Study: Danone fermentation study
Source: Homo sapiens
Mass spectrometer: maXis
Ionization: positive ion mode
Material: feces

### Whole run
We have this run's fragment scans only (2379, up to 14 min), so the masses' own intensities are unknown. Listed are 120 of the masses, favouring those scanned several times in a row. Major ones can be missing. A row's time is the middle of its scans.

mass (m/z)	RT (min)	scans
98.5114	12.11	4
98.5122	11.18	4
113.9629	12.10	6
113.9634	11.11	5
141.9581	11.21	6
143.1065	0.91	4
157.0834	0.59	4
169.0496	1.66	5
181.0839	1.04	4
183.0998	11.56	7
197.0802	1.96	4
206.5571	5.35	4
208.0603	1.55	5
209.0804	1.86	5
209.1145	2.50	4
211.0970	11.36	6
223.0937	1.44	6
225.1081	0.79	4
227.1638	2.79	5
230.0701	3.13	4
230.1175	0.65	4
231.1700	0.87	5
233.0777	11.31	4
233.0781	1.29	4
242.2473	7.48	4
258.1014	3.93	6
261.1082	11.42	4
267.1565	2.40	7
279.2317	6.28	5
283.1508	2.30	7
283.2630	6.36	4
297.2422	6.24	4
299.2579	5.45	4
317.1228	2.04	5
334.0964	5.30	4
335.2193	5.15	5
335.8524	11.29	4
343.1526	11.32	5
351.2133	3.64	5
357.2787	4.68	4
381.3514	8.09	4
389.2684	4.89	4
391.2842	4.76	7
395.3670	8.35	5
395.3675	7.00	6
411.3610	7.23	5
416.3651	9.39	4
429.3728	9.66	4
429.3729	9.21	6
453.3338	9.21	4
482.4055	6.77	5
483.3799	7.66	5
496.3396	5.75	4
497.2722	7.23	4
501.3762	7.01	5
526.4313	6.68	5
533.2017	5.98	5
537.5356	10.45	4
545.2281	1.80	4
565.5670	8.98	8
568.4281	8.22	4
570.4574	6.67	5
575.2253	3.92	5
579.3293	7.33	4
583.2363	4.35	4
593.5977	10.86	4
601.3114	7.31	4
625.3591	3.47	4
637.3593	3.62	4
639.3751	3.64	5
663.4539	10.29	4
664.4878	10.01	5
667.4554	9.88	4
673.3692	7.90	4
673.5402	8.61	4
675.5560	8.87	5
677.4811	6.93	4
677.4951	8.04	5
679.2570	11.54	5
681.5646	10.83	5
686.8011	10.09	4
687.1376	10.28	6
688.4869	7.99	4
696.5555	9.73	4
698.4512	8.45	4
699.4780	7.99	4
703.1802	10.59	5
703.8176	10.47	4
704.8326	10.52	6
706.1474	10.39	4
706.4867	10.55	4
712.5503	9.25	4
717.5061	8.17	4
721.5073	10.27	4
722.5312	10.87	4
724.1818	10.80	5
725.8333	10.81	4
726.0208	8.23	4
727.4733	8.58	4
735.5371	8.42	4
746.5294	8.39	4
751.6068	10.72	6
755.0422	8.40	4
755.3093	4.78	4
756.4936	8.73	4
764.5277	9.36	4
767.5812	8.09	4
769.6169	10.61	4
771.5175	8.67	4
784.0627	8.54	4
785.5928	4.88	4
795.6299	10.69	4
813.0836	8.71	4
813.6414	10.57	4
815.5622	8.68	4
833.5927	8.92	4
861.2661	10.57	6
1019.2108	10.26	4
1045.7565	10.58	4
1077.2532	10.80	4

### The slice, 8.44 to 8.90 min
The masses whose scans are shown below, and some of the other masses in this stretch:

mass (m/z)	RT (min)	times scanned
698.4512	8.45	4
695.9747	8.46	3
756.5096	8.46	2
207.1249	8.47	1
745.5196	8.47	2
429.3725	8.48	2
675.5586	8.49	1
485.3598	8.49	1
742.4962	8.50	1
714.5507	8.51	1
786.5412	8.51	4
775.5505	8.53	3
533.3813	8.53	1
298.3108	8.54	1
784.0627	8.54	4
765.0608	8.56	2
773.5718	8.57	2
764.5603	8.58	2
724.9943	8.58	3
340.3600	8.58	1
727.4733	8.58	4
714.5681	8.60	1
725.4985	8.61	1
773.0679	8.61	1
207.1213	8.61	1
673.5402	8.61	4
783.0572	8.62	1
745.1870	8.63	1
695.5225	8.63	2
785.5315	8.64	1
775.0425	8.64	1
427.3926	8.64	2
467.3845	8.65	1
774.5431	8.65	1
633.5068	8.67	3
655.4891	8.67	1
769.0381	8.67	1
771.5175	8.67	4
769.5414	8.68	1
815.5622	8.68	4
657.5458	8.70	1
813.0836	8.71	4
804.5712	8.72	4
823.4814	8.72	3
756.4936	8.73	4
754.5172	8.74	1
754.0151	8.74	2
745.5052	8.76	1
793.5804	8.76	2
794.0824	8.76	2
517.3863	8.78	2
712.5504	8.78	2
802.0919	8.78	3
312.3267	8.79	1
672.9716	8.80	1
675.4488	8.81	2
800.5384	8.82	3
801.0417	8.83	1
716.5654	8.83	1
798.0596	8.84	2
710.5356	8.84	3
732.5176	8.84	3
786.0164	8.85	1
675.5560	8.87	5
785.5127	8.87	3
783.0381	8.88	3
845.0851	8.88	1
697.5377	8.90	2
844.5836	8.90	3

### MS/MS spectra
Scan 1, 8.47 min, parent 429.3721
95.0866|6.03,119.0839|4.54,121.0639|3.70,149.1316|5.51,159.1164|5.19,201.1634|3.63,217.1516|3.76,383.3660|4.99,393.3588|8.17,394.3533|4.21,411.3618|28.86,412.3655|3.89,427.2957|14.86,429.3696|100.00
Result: The ion is C29H49O2+.

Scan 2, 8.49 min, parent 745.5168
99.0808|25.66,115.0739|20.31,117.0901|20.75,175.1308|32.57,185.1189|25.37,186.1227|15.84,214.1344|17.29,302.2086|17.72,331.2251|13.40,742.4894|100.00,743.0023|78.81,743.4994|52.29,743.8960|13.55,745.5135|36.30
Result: Small ions: 99.0808 C6H11O+. Formula: undetermined. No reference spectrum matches.

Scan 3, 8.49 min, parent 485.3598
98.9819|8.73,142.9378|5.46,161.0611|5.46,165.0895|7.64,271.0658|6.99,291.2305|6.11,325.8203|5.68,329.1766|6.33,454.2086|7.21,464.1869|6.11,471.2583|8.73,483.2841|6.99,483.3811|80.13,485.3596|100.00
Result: Ion formula probably C29H50NaO4+. Another ion of the same compound would help confirm this.

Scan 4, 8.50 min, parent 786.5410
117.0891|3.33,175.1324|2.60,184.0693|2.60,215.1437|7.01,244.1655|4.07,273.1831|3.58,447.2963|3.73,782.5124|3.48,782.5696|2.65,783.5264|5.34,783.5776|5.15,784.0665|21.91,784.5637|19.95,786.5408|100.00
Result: Ion formula probably C46H77NO7P+. This scan alone may not settle the call.

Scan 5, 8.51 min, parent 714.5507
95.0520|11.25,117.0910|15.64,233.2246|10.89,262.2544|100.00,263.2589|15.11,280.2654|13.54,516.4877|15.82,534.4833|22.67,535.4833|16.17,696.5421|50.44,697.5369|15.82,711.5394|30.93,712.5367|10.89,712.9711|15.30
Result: The ion is C40H76NO9+.

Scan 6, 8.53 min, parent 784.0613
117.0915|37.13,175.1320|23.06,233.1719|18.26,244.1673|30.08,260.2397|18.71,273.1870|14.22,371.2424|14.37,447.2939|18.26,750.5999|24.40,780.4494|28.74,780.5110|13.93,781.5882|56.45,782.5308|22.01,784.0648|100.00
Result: Formula: undetermined. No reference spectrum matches.

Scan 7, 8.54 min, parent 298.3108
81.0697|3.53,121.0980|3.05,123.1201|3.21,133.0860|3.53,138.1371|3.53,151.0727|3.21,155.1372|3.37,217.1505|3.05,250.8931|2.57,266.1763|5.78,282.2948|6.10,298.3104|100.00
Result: Ion formula probably C19H40NO+. This scan alone may not settle the call.

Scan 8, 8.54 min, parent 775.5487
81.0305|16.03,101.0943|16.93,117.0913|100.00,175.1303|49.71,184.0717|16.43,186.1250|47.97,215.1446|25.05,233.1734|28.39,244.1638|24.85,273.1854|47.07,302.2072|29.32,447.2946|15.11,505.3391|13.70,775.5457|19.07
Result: Small ions: 117.0913 C6H13O2+. Formula: undetermined. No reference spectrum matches.

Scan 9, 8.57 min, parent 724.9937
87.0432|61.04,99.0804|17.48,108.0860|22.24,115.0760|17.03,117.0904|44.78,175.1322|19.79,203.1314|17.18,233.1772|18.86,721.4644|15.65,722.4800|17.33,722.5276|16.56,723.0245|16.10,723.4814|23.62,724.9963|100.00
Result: Small ions: 99.0804 C6H11O+. Formula: undetermined. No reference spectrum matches.

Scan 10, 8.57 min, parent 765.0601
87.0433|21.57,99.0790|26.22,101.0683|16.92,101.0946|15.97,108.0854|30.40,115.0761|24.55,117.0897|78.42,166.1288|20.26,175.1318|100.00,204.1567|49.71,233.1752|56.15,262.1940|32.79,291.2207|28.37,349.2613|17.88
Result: Small ions: 87.0433 C4H7O2+. Formula: undetermined. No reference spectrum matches.

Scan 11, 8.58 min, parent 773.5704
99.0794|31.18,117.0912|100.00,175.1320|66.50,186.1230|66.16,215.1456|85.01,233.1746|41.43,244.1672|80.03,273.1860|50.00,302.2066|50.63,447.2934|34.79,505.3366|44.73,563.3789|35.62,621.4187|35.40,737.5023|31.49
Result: Small ions: 117.0912 C6H13O2+. Formula: undetermined. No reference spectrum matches.

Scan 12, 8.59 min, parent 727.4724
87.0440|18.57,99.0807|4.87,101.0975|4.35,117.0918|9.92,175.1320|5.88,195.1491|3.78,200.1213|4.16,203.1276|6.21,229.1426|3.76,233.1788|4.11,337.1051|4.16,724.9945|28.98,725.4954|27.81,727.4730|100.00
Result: Small ions: 99.0807 C6H11O+, 87.0440 C4H7O2+. Formula: undetermined. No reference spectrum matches.

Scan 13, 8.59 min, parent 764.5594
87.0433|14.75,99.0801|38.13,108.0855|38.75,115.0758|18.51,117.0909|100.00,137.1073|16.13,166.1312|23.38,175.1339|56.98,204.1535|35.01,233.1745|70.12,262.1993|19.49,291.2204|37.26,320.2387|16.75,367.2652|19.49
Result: Ion formula probably C44H79NO7P+. This scan alone may not settle the call.

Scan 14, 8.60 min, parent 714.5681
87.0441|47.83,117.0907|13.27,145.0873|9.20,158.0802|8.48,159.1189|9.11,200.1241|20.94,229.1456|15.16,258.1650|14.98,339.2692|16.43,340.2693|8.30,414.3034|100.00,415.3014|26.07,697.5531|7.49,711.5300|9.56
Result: Ion formula probably C44H76NO6+. The call may need more than this one scan.

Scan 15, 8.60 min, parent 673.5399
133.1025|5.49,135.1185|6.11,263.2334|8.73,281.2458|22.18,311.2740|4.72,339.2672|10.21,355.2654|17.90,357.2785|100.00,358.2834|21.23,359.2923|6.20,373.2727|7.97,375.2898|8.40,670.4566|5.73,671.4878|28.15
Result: Ion C42H73O6+, likely [M+H]+ of C42H72O6; structure open. Estimated probability 0.91. Class: Steroids and steroid derivatives. This scan alone may not settle the call.
Annotated peaks: 311.2740 = C23H35+; 339.2672 = C24H35O+; 357.2785 = C24H37O2+; 373.2727 = C24H37O3+; 375.2898 = C24H39O3+

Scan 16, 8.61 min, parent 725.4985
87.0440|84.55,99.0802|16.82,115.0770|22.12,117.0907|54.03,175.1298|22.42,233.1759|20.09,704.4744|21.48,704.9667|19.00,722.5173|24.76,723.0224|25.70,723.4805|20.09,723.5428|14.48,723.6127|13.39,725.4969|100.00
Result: Small ions: 117.0907 C6H13O2+, 99.0802 C6H11O+, 87.0440 C4H7O2+. Formula: undetermined. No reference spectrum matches.

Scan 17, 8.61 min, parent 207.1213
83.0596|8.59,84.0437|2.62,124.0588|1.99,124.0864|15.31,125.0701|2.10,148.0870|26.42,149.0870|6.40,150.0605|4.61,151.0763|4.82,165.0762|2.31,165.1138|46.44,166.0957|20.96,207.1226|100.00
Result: Small ions: 124.0864 C6H10N3+, 84.0437 C4H6NO+, 83.0596 C4H7N2+. Formula: undetermined. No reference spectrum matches.

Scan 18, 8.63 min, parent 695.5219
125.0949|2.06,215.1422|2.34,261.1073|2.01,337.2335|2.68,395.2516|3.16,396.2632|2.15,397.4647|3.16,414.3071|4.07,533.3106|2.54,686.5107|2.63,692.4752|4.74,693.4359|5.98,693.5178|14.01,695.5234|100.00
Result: Elutes with scan 15, and the two masses fit one molecule, C42H72O6, as [M+H]+ there and [M+Na]+ here. The ion is then C42H72NaO6+.

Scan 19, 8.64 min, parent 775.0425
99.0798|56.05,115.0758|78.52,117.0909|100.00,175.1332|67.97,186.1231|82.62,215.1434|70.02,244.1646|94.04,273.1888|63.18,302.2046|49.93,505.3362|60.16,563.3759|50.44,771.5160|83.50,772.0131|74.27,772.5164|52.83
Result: Small ions: 117.0909 C6H13O2+, 115.0758 C6H11O2+. Formula: undetermined. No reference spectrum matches.

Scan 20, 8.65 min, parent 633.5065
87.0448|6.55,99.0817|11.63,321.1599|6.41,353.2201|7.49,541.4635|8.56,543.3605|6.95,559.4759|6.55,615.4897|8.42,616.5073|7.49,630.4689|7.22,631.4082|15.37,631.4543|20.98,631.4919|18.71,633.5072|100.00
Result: Ion formula probably C39H69O6+. This scan alone may not settle the call.

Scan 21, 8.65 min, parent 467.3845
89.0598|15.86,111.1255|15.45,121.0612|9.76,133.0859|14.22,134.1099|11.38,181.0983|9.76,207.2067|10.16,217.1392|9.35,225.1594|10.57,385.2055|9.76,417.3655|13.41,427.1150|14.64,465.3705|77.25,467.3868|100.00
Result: Ion formula probably C30H52NaO2+. This scan alone may not settle the call.

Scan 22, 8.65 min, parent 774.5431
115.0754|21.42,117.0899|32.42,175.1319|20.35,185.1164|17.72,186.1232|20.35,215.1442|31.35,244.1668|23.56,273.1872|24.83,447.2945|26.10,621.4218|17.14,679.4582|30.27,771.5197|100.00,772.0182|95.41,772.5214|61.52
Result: Small ions: 115.0754 C6H11O2+. Formula: undetermined. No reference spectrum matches.

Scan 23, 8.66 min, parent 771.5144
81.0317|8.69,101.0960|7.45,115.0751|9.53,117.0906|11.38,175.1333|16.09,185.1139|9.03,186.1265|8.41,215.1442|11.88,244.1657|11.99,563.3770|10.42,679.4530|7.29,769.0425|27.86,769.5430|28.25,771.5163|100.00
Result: Small ions: 117.0906 C6H13O2+, 115.0751 C6H11O2+, 101.0960 C6H13O+. Formula: undetermined. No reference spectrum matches.

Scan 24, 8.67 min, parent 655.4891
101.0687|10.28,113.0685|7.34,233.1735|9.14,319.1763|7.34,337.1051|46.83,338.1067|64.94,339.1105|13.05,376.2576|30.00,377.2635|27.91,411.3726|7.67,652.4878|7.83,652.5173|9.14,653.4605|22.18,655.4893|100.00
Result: Ion formula probably C39H68NaO6+. Another ion of the same compound would help confirm this.

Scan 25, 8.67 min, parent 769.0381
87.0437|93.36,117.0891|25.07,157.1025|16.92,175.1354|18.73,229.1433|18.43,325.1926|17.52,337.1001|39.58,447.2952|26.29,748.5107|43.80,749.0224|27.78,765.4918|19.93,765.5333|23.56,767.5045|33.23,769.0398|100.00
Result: Small ions: 87.0437 C4H7O2+. Formula: undetermined. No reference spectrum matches.

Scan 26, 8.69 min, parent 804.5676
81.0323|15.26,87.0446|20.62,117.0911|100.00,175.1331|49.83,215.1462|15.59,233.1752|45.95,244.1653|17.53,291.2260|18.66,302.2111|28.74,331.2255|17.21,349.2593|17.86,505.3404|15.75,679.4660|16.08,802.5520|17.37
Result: Small ions: 117.0911 C6H13O2+. Formula: undetermined. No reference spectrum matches.

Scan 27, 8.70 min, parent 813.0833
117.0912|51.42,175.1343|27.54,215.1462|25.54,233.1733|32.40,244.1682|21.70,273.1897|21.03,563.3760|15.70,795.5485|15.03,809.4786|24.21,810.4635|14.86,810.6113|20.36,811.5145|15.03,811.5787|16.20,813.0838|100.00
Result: Small ions: 117.0912 C6H13O2+. Formula: undetermined. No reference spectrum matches.

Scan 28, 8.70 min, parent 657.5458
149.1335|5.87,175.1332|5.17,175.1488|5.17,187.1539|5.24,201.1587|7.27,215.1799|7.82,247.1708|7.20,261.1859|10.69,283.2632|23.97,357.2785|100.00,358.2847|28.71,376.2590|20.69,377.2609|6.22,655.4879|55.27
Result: Ion formula probably C42H73O5+. Another ion of the same compound would help confirm this. Estimated probability 0.61.
Annotated peaks: 175.1332 = C9H19O3+; 175.1488 = C13H19+; 215.1799 = C16H23+; 283.2632 = C18H35O2+; 357.2785 = C24H37O2+; 376.2590 = C23H36O4+•

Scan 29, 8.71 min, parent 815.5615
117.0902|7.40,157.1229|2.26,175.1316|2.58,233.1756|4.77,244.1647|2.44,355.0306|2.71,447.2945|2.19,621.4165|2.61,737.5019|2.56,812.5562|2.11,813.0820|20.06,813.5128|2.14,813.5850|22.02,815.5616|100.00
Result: Ion formula probably C42H82NNaO10P+. What was isolated is the M+1 isotope of that ion.

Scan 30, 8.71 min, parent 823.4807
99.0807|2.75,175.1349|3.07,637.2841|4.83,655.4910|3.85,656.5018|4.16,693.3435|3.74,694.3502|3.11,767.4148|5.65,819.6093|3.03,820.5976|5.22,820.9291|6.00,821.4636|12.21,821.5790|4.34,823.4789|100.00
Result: Ion formula probably C42H72NaO14+. This scan alone may not settle the call.

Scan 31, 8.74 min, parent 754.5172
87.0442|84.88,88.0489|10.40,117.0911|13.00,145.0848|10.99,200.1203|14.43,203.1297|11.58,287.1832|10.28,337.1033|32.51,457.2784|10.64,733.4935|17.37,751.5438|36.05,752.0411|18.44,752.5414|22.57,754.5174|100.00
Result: Small ions: 117.0911 C6H13O2+, 87.0442 C4H7O2+. Formula: undetermined. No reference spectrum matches.

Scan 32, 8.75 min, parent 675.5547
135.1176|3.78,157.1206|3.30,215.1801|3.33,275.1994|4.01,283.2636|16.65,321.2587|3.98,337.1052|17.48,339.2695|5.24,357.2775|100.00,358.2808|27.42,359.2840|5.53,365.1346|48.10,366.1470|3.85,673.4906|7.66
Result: Ion formula probably C42H75O6+. Estimated probability 0.68.
Chance of each structure for C42H74O6 [M+H]+: CCCCCCC(O)CCCCCCCCCCC(=O)OC1CCC2(C)C(CCC3C2CC(O)C2(C)C(C(C)CCC(=O)O)CCC32)C1 (in silico) (0.07); CCCCCCC(O)CCCCCCCCCCC(=O)OC1CCC2(C)C(C1)CC(O)C1C2CCC2(C)C(C(C)CCC(=O)O)CCC12 (in silico) (0.04); something else (0.89)
Annotated peaks: 275.1994 = C18H27O2+; 283.2636 = C18H35O2+; 357.2775 = C24H37O2+

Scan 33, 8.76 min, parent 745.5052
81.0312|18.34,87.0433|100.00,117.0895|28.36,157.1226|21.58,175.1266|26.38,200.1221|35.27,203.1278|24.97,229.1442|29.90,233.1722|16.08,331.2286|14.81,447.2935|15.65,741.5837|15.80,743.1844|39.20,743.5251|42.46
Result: Small ions: 157.1226 C9H17O2+, 87.0433 C4H7O2+. Formula: undetermined. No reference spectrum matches.

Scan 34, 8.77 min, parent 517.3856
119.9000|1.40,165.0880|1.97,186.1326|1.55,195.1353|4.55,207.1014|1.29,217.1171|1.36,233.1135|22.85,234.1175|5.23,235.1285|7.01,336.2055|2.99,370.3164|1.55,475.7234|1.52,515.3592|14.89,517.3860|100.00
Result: The ion is C30H54NaO5+. This scan alone may not settle the call.

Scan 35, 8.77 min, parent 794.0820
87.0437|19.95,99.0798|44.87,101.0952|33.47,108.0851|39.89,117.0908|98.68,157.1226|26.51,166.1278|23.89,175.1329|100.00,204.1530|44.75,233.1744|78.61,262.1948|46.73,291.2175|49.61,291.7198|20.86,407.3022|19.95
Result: Small ions: 157.1226 C9H17O2+, 117.0908 C6H13O2+, 87.0437 C4H7O2+. Formula: undetermined. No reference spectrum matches.

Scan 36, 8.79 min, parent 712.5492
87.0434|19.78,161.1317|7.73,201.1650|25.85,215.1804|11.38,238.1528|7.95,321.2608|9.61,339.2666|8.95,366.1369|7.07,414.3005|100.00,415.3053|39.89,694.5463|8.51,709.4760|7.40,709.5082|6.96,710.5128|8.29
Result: Ion formula probably C44H74NO6+. Estimated probability 0.60.
Chance of each structure for C44H73NO6 [M+H]+: CCCCCC=CCC=CCCCCCCCC(=O)OC1CCC2(C)C(CCC3C2CC(O)C2(C)C(C(C)CCC(=O)NCC(=O)O)CCC32)C1 (0.21); something else (0.79)
Annotated peaks: 87.0434 = C4H7O2+; 161.1317 = C12H17+; 339.2666 = C24H35O+; 414.3005 = C26H40NO3+

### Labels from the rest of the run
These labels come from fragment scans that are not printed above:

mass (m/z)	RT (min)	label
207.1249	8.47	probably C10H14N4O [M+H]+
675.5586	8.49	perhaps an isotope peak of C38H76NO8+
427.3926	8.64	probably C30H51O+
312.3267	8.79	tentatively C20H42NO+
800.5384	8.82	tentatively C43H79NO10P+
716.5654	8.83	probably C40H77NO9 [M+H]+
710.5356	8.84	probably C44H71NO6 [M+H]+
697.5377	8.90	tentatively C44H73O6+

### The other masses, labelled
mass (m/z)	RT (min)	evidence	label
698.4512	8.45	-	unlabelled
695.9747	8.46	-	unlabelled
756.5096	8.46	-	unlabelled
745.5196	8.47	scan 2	unlabelled
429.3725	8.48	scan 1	probably C29H49O2+
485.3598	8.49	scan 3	tentatively C29H50NaO4+
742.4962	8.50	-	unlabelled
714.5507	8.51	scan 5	probably C40H76NO9+
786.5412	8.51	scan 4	tentatively C46H77NO7P+
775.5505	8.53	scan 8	unlabelled
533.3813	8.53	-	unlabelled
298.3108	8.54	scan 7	tentatively C19H40NO+
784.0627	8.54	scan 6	unlabelled
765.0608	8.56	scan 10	unlabelled
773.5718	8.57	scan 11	unlabelled
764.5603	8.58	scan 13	tentatively C44H79NO7P+
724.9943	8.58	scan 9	unlabelled
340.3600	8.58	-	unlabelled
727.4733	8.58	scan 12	unlabelled
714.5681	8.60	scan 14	tentatively C44H76NO6+
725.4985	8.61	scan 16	unlabelled
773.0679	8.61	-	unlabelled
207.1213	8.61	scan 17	unlabelled
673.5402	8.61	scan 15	probably C42H72O6 [M+H]+
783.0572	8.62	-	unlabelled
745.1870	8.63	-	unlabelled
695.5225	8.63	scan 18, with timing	probably [M+Na]+ of the molecule that gives 673.5402 (C42H72O6)
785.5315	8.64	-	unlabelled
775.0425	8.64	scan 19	unlabelled
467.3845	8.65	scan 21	tentatively C30H52NaO2+
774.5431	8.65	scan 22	unlabelled
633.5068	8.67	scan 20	tentatively C39H69O6+
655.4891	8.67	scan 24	tentatively C39H68NaO6+
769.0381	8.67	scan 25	unlabelled
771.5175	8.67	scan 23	unlabelled
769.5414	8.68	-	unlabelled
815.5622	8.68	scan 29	perhaps an isotope peak of C42H82NNaO10P+
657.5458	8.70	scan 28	tentatively C42H73O5+
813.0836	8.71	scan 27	unlabelled
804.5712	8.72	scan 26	unlabelled
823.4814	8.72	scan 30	tentatively C42H72NaO14+
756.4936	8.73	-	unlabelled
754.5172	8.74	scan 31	unlabelled
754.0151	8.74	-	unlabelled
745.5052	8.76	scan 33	unlabelled
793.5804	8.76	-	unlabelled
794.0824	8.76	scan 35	unlabelled
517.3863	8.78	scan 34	probably C30H54NaO5+
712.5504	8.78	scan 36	tentatively C44H74NO6+
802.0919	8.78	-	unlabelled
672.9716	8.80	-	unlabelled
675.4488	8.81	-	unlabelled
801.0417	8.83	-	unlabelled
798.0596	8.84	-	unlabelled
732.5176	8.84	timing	probably [M+Na]+ of the molecule that gives 710.5356 (C44H71NO6)
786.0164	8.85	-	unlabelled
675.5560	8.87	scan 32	tentatively C42H75O6+
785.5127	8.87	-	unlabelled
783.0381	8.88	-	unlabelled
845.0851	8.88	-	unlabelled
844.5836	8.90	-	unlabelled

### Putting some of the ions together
- At 8.61 min, 2 masses probably come from one molecule, C42H72O6: 673.5402 [M+H]+ and 695.5225 [M+Na]+.
- At 8.84 min, 2 masses probably come from one molecule, C44H71NO6: 710.5356 [M+H]+ and 732.5176 [M+Na]+.